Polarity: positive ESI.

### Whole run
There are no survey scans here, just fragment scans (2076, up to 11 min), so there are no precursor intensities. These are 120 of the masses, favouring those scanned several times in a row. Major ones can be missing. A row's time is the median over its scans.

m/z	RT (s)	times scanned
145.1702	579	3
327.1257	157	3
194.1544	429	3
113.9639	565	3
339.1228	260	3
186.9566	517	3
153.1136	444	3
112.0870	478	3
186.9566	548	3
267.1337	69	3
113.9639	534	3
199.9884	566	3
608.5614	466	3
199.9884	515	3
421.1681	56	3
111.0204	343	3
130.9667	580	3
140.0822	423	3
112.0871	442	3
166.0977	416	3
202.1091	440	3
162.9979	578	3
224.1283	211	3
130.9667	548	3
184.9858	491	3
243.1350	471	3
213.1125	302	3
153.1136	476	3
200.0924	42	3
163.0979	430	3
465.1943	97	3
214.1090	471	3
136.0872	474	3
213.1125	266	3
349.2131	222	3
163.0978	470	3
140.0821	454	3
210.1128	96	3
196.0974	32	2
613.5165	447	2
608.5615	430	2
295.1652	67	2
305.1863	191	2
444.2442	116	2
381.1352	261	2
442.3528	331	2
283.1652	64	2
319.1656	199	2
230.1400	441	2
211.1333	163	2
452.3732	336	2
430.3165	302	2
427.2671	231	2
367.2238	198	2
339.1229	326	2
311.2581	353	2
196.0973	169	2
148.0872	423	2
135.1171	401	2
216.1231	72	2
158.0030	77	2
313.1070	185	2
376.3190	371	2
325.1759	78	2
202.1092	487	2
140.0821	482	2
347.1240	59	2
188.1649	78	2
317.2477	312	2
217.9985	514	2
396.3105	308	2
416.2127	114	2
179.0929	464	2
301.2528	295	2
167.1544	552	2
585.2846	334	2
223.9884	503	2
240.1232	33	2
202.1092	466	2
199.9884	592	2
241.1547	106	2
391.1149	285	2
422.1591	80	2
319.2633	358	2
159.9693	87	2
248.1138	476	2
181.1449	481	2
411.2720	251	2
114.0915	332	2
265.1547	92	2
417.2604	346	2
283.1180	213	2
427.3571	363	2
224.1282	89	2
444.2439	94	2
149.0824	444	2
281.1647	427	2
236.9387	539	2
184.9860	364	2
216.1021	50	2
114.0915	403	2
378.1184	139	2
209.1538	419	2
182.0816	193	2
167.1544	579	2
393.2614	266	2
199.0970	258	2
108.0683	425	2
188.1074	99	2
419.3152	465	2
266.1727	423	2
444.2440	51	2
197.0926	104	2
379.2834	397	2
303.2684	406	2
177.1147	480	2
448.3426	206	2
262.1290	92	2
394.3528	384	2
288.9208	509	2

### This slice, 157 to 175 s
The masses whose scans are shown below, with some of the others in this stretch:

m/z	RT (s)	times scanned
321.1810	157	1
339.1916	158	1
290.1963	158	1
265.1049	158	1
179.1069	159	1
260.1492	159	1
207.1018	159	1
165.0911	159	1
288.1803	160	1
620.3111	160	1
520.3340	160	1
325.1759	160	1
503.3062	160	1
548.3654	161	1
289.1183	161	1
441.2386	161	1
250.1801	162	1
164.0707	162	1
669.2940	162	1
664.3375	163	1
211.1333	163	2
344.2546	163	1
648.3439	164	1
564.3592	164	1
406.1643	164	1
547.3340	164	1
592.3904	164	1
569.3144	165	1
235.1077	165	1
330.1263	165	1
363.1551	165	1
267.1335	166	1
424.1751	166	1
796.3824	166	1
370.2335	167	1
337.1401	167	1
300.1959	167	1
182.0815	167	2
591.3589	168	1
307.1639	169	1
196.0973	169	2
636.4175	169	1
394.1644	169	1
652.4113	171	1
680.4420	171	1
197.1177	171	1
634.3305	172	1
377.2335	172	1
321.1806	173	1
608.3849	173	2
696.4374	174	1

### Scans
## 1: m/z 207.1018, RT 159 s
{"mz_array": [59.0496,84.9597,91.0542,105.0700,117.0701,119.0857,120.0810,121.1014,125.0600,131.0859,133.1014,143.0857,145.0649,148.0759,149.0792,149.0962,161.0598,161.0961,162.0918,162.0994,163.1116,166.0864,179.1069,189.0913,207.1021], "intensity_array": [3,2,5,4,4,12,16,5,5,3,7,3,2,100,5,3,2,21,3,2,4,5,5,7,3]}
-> Neutral losses: CH2O2 to 161.0961. Small ions: 133.1014 C10H13+, 125.0600 C7H9O2+, 119.0857 C9H11+, 91.0542 C7H7+. No confident formula. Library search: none.

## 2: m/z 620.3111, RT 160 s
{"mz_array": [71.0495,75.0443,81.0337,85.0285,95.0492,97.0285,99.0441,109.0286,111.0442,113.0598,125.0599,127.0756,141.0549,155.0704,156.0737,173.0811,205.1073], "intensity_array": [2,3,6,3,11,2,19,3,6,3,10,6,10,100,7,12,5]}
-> Likely formula C25H46O16 ([M+NH4]+, ion C25H50NO16+). Likely class: Organooxygen compounds.
Annotated peaks:
205.1073 = C9H17O5+
173.0811 = C8H13O4+
155.0704 = C8H11O3+
141.0549 = C7H9O3+
127.0756 = C7H11O2+
125.0599 = C7H9O2+
111.0442 = C6H7O2+
99.0441 = C5H7O2+
95.0492 = C6H7O+
81.0337 = C5H5O+
Chance of each structure for C25H46O16 [M+NH4]+:
COCC1OC(OC2C(COC)OC(OC)C(OC)C2OC)C(OC)C(OC)C1OC1OC(CO)C(O)C(O)C1O (0.04)
COCC1OC(CO)C(OCC2OC(CO)C(COCC3OC(CO)C(COC)C(O)C3O)C(O)C2O)C(O)C1O (0.04)
COCC1OC(O)C(OC)C(OC)C1OC1OC(COC)C(OC2OC(CO)C(O)C(OC)C2O)C(OC)C1OC (in silico) (0.03)
other (0.89)

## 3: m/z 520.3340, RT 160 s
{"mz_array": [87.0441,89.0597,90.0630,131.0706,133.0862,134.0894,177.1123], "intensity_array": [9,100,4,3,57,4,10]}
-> Level 2: undecaethylene glycol | C22H46O12 | [M+NH4]+ | OCCOCCOCCOCCOCCOCCOCCOCCOCCOCCOCCO. Compound class: Organooxygen compounds.
Annotated peaks:
177.1123 = C8H17O4+ (*CCOCCOCCOCCO)
133.0862 = C6H13O3+ (*CCOCCOCCO)
131.0706 = C6H11O3+
89.0597 = C4H9O2+ (*CCOCCO)
87.0441 = C4H7O2+

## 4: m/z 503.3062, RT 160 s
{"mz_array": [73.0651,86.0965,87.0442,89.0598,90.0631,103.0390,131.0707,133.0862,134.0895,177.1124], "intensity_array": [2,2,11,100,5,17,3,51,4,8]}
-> Elutes with scan 3, and the two masses fit one molecule, C22H46O12, as [M+NH4]+ there and [M+H]+ here. [M+H]+ of undecaethylene glycol (C22H46O12); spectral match. OCCOCCOCCOCCOCCOCCOCCOCCOCCOCCOCCO. (Organooxygen compounds).
Annotated peaks:
177.1124 = C8H17O4+ (*CCOCCOCCOCCO)
133.0862 = C6H13O3+ (*CCOCCOCCO)
131.0707 = C6H11O3+
89.0598 = C4H9O2+ (*CCOCCO)
87.0442 = C4H7O2+

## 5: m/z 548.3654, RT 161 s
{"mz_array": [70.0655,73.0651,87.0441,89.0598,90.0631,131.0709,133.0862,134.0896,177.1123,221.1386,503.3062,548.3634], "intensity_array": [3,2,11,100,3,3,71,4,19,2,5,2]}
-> Likely formula C24H50O12 ([M+NH4]+, ion C24H54NO12+). Likely class: Organooxygen compounds.
Annotated peaks:
548.3634 = precursor
503.3062 = C22H47O12+ loss of C2H7N
177.1123 = C8H17O4+
133.0862 = C6H13O3+
89.0598 = C4H9O2+
87.0441 = C4H7O2+
Chance of each structure for C24H50O12 [M+NH4]+:
CCOCCOCCOCCOCCOCCOCCOCCOCCOCCOCCOCCO (in silico) (0.13)
other (0.87)

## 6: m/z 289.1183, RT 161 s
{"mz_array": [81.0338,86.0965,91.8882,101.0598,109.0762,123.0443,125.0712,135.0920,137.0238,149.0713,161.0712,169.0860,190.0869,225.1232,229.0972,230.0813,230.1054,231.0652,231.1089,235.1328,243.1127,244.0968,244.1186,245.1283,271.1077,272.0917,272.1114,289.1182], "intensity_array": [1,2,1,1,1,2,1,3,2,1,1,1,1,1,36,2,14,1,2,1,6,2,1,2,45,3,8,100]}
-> Likely formula C15H16N2O4 ([M+H]+, ion C15H17N2O4+).
Annotated peaks:
289.1182 = precursor
272.0917 = C15H14NO4+ loss of NH3
271.1077 = C15H15N2O3+ loss of H2O
245.1283 = C14H17N2O2+ loss of CO2
244.0968 = C14H14NO3+ loss of CH3NO
243.1127 = C14H15N2O2+ loss of CH2O2
230.1054 = C13H14N2O2+•
229.0972 = C13H13N2O2+ loss of C2H4O2
137.0238 = C7H5O3+
135.0920 = C8H11N2+
86.0965 = C5H12N+

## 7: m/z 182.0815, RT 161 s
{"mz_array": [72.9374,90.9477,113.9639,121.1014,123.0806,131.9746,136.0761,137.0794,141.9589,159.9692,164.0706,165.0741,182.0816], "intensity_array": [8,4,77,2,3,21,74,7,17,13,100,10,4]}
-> Likely formula C9H11NO3 ([M+H]+, ion C9H12NO3+).
Annotated peaks:
182.0816 = precursor
164.0706 = C9H10NO2+ loss of H2O
136.0761 = C8H10NO+ loss of CH2O2

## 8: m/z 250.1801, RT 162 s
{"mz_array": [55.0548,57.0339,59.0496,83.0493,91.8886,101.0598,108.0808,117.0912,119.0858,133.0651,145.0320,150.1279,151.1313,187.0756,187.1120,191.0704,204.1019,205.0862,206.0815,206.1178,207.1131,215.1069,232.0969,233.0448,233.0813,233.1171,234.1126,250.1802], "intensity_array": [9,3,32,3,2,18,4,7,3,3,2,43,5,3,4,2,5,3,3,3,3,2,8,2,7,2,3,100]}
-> The ion is C15H24NO2+.
Annotated peaks:
250.1802 = precursor
206.1178 = C12H16NO2+ loss of C3H8
187.1120 = C13H15O+
150.1279 = C10H16N+
133.0651 = C9H9O+
119.0858 = C9H11+
117.0912 = C6H13O2+
108.0808 = C7H10N+
101.0598 = C5H9O2+
83.0493 = C5H7O+
59.0496 = C3H7O+
57.0339 = C3H5O+
55.0548 = C4H7+

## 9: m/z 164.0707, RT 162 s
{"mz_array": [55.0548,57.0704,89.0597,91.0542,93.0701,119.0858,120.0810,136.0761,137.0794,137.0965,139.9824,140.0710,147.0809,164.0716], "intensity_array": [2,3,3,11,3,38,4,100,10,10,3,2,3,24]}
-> The ion is C9H10NO2+.
Annotated peaks:
164.0716 = precursor
136.0761 = C8H10NO+ loss of CO
120.0810 = C8H10N+ loss of CO2
91.0542 = C7H7+ loss of C2H3NO2
Chance of each structure for C9H11NO3 [M+H-H2O]+:
Tyrosine, NC(Cc1ccc(O)cc1)C(=O)O (0.15)
2-(2-imino-6-oxocyclohexylidene)propanoic acid, CC(C(=O)O)=C1C(=N)CCCC1=O (0.05)
CC(=O)c1c(CO)cnc(C)c1O (0.04)
3-Hydroxyphenylalanine, NC(Cc1cccc(O)c1)C(=O)O (0.03)
other (0.73)

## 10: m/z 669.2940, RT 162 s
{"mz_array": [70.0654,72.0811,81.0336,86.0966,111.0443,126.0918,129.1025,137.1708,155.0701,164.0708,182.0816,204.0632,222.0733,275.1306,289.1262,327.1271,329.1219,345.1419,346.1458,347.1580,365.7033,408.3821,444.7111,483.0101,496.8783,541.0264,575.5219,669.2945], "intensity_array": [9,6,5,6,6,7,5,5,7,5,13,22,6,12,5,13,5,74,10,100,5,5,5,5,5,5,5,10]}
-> Tentative composition C27H50NaO17+. Another ion of the same compound would help confirm this.

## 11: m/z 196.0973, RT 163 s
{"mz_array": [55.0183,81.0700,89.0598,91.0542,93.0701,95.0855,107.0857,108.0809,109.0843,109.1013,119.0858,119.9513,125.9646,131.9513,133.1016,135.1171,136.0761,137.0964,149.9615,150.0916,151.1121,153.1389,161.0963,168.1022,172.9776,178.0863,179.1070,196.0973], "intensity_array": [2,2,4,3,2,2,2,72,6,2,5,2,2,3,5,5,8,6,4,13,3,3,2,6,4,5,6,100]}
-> Tentative composition C10H14NO3+.
Annotated peaks:
196.0973 = precursor
178.0863 = C10H12NO2+ loss of H2O
168.1022 = C9H14NO2+ loss of CO
150.0916 = C9H12NO+ loss of CH2O2
137.0964 = C9H13O+ loss of CHNO2
136.0761 = C8H10NO+ loss of C2H4O2
119.0858 = C9H11+ loss of CH3NO3
108.0809 = C7H10N+ loss of C3H4O3
89.0598 = C4H9O2+
Chance of each structure for C10H13NO3 [M+H]+:
3-(5-formyl-2,4-dimethyl-1H-pyrrol-3-yl)propanoic acid, Cc1[nH]c(C=O)c(C)c1CCC(=O)O (0.14)
other (0.86)

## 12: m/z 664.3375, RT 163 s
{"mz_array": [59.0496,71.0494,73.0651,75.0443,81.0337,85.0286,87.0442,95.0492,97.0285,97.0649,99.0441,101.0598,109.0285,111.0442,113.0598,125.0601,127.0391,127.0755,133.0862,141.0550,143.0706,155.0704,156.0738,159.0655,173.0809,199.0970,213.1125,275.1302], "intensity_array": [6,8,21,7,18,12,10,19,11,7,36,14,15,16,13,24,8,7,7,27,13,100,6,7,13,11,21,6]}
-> Likely formula C27H50O17 ([M+NH4]+, ion C27H54NO17+).
Annotated peaks:
213.1125 = C11H17O4+
199.0970 = C10H15O4+
173.0809 = C8H13O4+
159.0655 = C7H11O4+
155.0704 = C8H11O3+
143.0706 = C7H11O3+
141.0550 = C7H9O3+
133.0862 = C6H13O3+
127.0755 = C7H11O2+
127.0391 = C6H7O3+
125.0601 = C7H9O2+
113.0598 = C6H9O2+
111.0442 = C6H7O2+
109.0285 = C6H5O2+
101.0598 = C5H9O2+
99.0441 = C5H7O2+
97.0649 = C6H9O+
97.0285 = C5H5O2+
95.0492 = C6H7O+
87.0442 = C4H7O2+
85.0286 = C4H5O2+
81.0337 = C5H5O+
75.0443 = C3H7O2+
73.0651 = C4H9O+
71.0494 = C4H7O+
59.0496 = C3H7O+

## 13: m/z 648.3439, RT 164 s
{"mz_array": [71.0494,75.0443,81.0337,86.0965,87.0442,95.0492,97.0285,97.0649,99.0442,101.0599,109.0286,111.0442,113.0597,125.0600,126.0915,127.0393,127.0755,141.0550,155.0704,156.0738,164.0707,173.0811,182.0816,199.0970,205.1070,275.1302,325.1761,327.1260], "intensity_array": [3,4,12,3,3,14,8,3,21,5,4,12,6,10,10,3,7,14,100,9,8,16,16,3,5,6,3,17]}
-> [M+NH4]+ of C27H50O16; a weak lead is COCC1OC(OCC2OC(O)C(OC)C(OC)C2OC)C(O)C(OC)C1OC1OC(COC)C(OC)C(OC)C1OC or something close to it. Likely class: Organooxygen compounds.
Annotated peaks:
327.1260 = C22H17NO2+•
205.1070 = C9H17O5+
182.0816 = C9H12NO3+
173.0811 = C8H13O4+
164.0707 = C9H10NO2+
155.0704 = C8H11O3+
141.0550 = C7H9O3+
127.0755 = C7H11O2+
125.0600 = C7H9O2+
113.0597 = C6H9O2+
111.0442 = C6H7O2+
109.0286 = C6H5O2+
101.0599 = C5H9O2+
99.0442 = C5H7O2+
97.0285 = C5H5O2+
95.0492 = C6H7O+
81.0337 = C5H5O+
75.0443 = C3H7O2+

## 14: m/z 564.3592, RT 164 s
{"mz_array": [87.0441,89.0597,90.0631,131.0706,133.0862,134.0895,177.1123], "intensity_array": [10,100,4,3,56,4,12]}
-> C24H50O13, seen as [M+NH4]+. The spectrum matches dodecaethylene glycol, O(CCOCCOCCO)CCOCCOCCOCCOCCOCCOCCOCCOCCO (MSI level 2). Compound class: Organic oxygen compounds / Organooxygen compounds.
Annotated peaks:
177.1123 = C8H17O4+ (*CCOCCOCCOCCO)
133.0862 = C6H13O3+ (*CCOCCOCCO)
131.0706 = C6H11O3+
89.0597 = C4H9O2+ (*CCOCCO)
87.0441 = C4H7O2+

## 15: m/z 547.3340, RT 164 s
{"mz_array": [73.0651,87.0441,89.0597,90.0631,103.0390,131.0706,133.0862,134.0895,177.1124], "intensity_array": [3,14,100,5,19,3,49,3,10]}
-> Appears at about the same time as scan 14, and the two masses fit one molecule, C24H50O13, as [M+NH4]+ there and [M+H]+ here. [M+H]+ of C24H50O13, probably dodecaethylene glycol, OCCOCCOCCOCCOCCOCCOCCOCCOCCOCCOCCOCCO. Likely class: Organooxygen compounds.
Annotated peaks:
177.1124 = C8H17O4+ (*CCOCCOCCOCCO)
133.0862 = C6H13O3+ (*CCOCCOCCO)
103.0390 = C4H7O3+
89.0597 = C4H9O2+ (*CCOCCO)
87.0441 = C4H7O2+
Chance of each structure for C24H50O13 [M+H]+:
dodecaethylene glycol, OCCOCCOCCOCCOCCOCCOCCOCCOCCOCCOCCOCCO (0.83)
other (0.17)

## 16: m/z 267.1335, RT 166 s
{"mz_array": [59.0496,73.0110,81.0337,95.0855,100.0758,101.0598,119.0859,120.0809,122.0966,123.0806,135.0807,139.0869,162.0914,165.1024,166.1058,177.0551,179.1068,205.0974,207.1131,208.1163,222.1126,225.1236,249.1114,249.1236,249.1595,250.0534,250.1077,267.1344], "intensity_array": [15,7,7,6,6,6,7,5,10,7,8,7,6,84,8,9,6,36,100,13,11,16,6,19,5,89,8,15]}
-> Neutral losses: H2O to 249.1236, C2H2O to 225.1236, CH3NO to 222.1126, C2H4O2 to 207.1131. Small ions: 165.1024 C9H13N2O+, 139.0869 C7H11N2O+, 135.0807 C9H11O+, 123.0806 C8H11O+, 122.0966 C8H12N+, 120.0809 C8H10N+, 119.0859 C9H11+, 101.0598 C5H9O2+, 100.0758 C5H10NO+, 95.0855 C7H11+, 81.0337 C5H5O+, 59.0496 C3H7O+. No confident formula. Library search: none.

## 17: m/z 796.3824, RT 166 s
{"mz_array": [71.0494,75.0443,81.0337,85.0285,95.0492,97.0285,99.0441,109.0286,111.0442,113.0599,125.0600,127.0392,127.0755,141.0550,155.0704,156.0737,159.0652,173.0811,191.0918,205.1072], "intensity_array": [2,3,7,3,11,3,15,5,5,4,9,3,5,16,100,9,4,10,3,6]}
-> Likely formula C32H58O21 ([M+NH4]+, ion C32H62NO21+).
Annotated peaks:
205.1072 = C9H17O5+
173.0811 = C8H13O4+
159.0652 = C7H11O4+
155.0704 = C8H11O3+
141.0550 = C7H9O3+
127.0755 = C7H11O2+
125.0600 = C7H9O2+
113.0599 = C6H9O2+
111.0442 = C6H7O2+
109.0286 = C6H5O2+
99.0441 = C5H7O2+
95.0492 = C6H7O+
81.0337 = C5H5O+

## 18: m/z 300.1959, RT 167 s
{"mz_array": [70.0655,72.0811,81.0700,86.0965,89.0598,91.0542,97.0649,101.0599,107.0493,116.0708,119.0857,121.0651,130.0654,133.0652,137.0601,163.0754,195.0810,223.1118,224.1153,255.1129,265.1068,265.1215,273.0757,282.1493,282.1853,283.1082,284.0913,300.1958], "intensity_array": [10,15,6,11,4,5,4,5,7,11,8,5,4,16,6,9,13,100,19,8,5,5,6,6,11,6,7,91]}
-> The ion is C19H26NO2+. Likely class: Benzene and substituted derivatives.
Annotated peaks:
300.1958 = precursor
282.1853 = C19H24NO+ loss of H2O
223.1118 = C16H15O+
163.0754 = C10H11O2+
137.0601 = C8H9O2+
133.0652 = C9H9O+
121.0651 = C8H9O+
119.0857 = C9H11+
116.0708 = C5H10NO2+
107.0493 = C7H7O+
101.0599 = C5H9O2+
91.0542 = C7H7+
86.0965 = C5H12N+
81.0700 = C6H9+
72.0811 = C4H10N+
70.0655 = C4H8N+
Chance of each structure for C19H25NO2 [M+H]+:
CC(C)NCCC(c1ccccc1)c1cc(CO)ccc1O (0.49)
other (0.51)

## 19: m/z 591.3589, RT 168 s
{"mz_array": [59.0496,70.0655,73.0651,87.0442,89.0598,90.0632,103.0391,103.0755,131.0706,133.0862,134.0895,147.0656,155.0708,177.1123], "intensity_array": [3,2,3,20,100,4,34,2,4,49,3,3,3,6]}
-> Formula C26H54O14, ion [M+H]+. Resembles HO-PEG13-OH (OCCOCCOCCOCCOCCOCCOCCOCCOCCOCCOCCOCCOCCO) but not peak for peak; possibly an isomer.
Annotated peaks:
177.1123 = C8H17O4+
133.0862 = C6H13O3+
131.0706 = C6H11O3+
89.0598 = C4H9O2+
87.0442 = C4H7O2+

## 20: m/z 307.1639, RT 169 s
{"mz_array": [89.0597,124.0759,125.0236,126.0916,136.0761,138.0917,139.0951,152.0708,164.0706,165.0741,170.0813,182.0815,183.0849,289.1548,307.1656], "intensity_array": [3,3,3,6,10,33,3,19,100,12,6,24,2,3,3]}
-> The ion is C16H23N2O4+.
Annotated peaks:
307.1656 = precursor
182.0815 = C9H12NO3+
170.0813 = C8H12NO3+
164.0706 = C9H10NO2+
152.0708 = C8H10NO2+
138.0917 = C8H12NO+
136.0761 = C8H10NO+
126.0916 = C7H12NO+

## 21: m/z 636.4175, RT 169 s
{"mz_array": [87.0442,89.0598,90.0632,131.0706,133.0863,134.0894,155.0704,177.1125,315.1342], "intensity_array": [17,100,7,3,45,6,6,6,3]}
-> Likely formula C28H58O14 ([M+NH4]+, ion C28H62NO14+). Likely class: Organooxygen compounds.
Annotated peaks:
177.1125 = C8H17O4+
155.0704 = C8H11O3+
133.0863 = C6H13O3+
89.0598 = C4H9O2+
87.0442 = C4H7O2+
Chance of each structure for C28H58O14 [M+NH4]+:
CCOCCOCCOCCOCCOCCOCCOCCOCCOCCOCCOCCOCCOCCO (0.19)
OCCOCCOCCOCCOCCOCCOCCCCOCCOCCOCCOCCOCCOCCO (in silico) (0.13)
other (0.68)

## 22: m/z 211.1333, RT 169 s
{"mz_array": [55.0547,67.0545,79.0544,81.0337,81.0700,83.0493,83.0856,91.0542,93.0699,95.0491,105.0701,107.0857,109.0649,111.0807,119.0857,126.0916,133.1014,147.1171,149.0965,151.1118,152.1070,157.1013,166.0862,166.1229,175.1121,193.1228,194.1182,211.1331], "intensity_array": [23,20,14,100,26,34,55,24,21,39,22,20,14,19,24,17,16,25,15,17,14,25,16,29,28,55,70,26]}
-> Likely formula C12H18O3 ([M+H]+, ion C12H19O3+).
Annotated peaks:
211.1331 = precursor
193.1228 = C12H17O2+ loss of H2O
175.1121 = C12H15O+ loss of 2 H2O
157.1013 = C12H13+ loss of 3 H2O
151.1118 = C10H15O+ loss of C2H4O2
149.0965 = C10H13O+ loss of C2H6O2
147.1171 = C11H15+ loss of CH2O2 + H2O
133.1014 = C10H13+ loss of C2H6O3
119.0857 = C9H11+ loss of C3H8O3
111.0807 = C7H11O+
109.0649 = C7H9O+
107.0857 = C8H11+
105.0701 = C8H9+
95.0491 = C6H7O+
93.0699 = C7H9+
91.0542 = C7H7+
83.0856 = C6H11+
83.0493 = C5H7O+
81.0700 = C6H9+
81.0337 = C5H5O+
79.0544 = C6H7+
67.0545 = C5H7+
55.0547 = C4H7+
Chance of each structure for C12H18O3 [M+H]+:
2-furan-octanoic acid, O=C(O)CCCCCCCc1ccco1 (0.43)
other (0.57)

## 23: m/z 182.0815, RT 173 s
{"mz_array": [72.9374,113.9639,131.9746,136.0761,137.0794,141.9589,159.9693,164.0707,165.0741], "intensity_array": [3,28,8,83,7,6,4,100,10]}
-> Likely formula C9H11NO3 ([M+H]+, ion C9H12NO3+).
Annotated peaks:
164.0707 = C9H10NO2+ loss of H2O
136.0761 = C8H10NO+ loss of CH2O2

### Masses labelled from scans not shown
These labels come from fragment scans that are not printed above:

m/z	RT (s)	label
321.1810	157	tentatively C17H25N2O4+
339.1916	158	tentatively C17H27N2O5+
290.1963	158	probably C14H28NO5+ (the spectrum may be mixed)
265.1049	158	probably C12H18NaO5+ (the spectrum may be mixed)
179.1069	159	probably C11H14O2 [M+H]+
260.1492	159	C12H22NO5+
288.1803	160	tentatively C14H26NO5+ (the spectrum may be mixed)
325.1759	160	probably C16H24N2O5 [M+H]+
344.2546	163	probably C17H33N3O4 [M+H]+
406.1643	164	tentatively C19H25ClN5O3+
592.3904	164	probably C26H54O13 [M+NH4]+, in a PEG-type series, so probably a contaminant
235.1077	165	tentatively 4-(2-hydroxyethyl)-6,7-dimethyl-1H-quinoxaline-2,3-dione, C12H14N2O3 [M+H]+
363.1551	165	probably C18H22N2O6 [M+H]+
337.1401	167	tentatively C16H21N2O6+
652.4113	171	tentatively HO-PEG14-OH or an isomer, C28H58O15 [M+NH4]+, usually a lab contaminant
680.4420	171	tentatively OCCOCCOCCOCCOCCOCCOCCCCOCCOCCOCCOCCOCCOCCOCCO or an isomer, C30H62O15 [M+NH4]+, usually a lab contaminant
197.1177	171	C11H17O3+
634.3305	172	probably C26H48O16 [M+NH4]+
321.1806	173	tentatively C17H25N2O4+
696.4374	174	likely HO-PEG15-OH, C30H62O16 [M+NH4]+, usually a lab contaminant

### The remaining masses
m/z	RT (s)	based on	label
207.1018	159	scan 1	unknown
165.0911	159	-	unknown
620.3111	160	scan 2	probably C25H46O16 [M+NH4]+
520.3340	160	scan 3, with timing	probably [M+NH4]+ of the molecule that gives 503.3062 (putatively undecaethylene glycol), usually a lab contaminant
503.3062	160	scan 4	putatively undecaethylene glycol, C22H46O12 [M+H]+, usually a lab contaminant
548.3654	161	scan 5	probably C24H50O12 [M+NH4]+, in a PEG-type series, so probably a contaminant
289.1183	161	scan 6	probably C15H16N2O4 [M+H]+
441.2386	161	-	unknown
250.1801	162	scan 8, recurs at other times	C15H24NO2+ (perhaps background, or a peak's tail)
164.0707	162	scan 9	C9H10NO2+
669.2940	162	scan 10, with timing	probably [M+Na]+ of the molecule that gives 664.3375 (C27H50O17)
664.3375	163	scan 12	probably C27H50O17 [M+NH4]+
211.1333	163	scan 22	probably C12H18O3 [M+H]+
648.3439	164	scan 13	tentatively COCC1OC(OCC2OC(O)C(OC)C(OC)C2OC)C(O)C(OC)C1OC1OC(COC)C(OC)C(OC)C1OC or an isomer, C27H50O16 [M+NH4]+
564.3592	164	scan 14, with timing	probably [M+NH4]+ of the molecule that gives 547.3340 (likely dodecaethylene glycol), usually a lab contaminant
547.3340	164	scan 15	likely dodecaethylene glycol, C24H50O13 [M+H]+, usually a lab contaminant
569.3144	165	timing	probably [M+Na]+ of the molecule that gives 547.3340 (likely dodecaethylene glycol), usually a lab contaminant
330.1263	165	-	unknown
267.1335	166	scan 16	unknown
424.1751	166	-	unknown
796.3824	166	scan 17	probably C32H58O21 [M+NH4]+
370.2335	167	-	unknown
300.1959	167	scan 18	C19H26NO2+
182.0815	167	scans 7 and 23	probably C9H11NO3 [M+H]+
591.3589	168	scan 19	tentatively HO-PEG13-OH or an isomer, C26H54O14 [M+H]+, usually a lab contaminant
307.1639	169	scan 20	C16H23N2O4+
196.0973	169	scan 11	tentatively C10H14NO3+
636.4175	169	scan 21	probably C28H58O14 [M+NH4]+, in a PEG-type series, so probably a contaminant
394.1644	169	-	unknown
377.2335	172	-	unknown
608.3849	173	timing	probably [M+NH4]+ of the molecule that gives 591.3589 (tentatively HO-PEG13-OH or an isomer), usually a lab contaminant

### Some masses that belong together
- At 160 s, 2 masses probably come from one molecule, putatively undecaethylene glycol (C22H46O12), usually a lab contaminant: 503.3062 [M+H]+ and 520.3340 [M+NH4]+.
- At 163 s, 2 masses probably come from one molecule, C27H50O17: 664.3375 [M+NH4]+ and 669.2940 [M+Na]+.
- At 164 s, 3 masses probably come from one molecule, likely dodecaethylene glycol (C24H50O13), usually a lab contaminant: 547.3340 [M+H]+, 569.3144 [M+Na]+ and 564.3592 [M+NH4]+.
- At 168 s, 2 masses probably come from one molecule, tentatively HO-PEG13-OH or an isomer (C26H54O14), usually a lab contaminant: 591.3589 [M+H]+ and 608.3849 [M+NH4]+.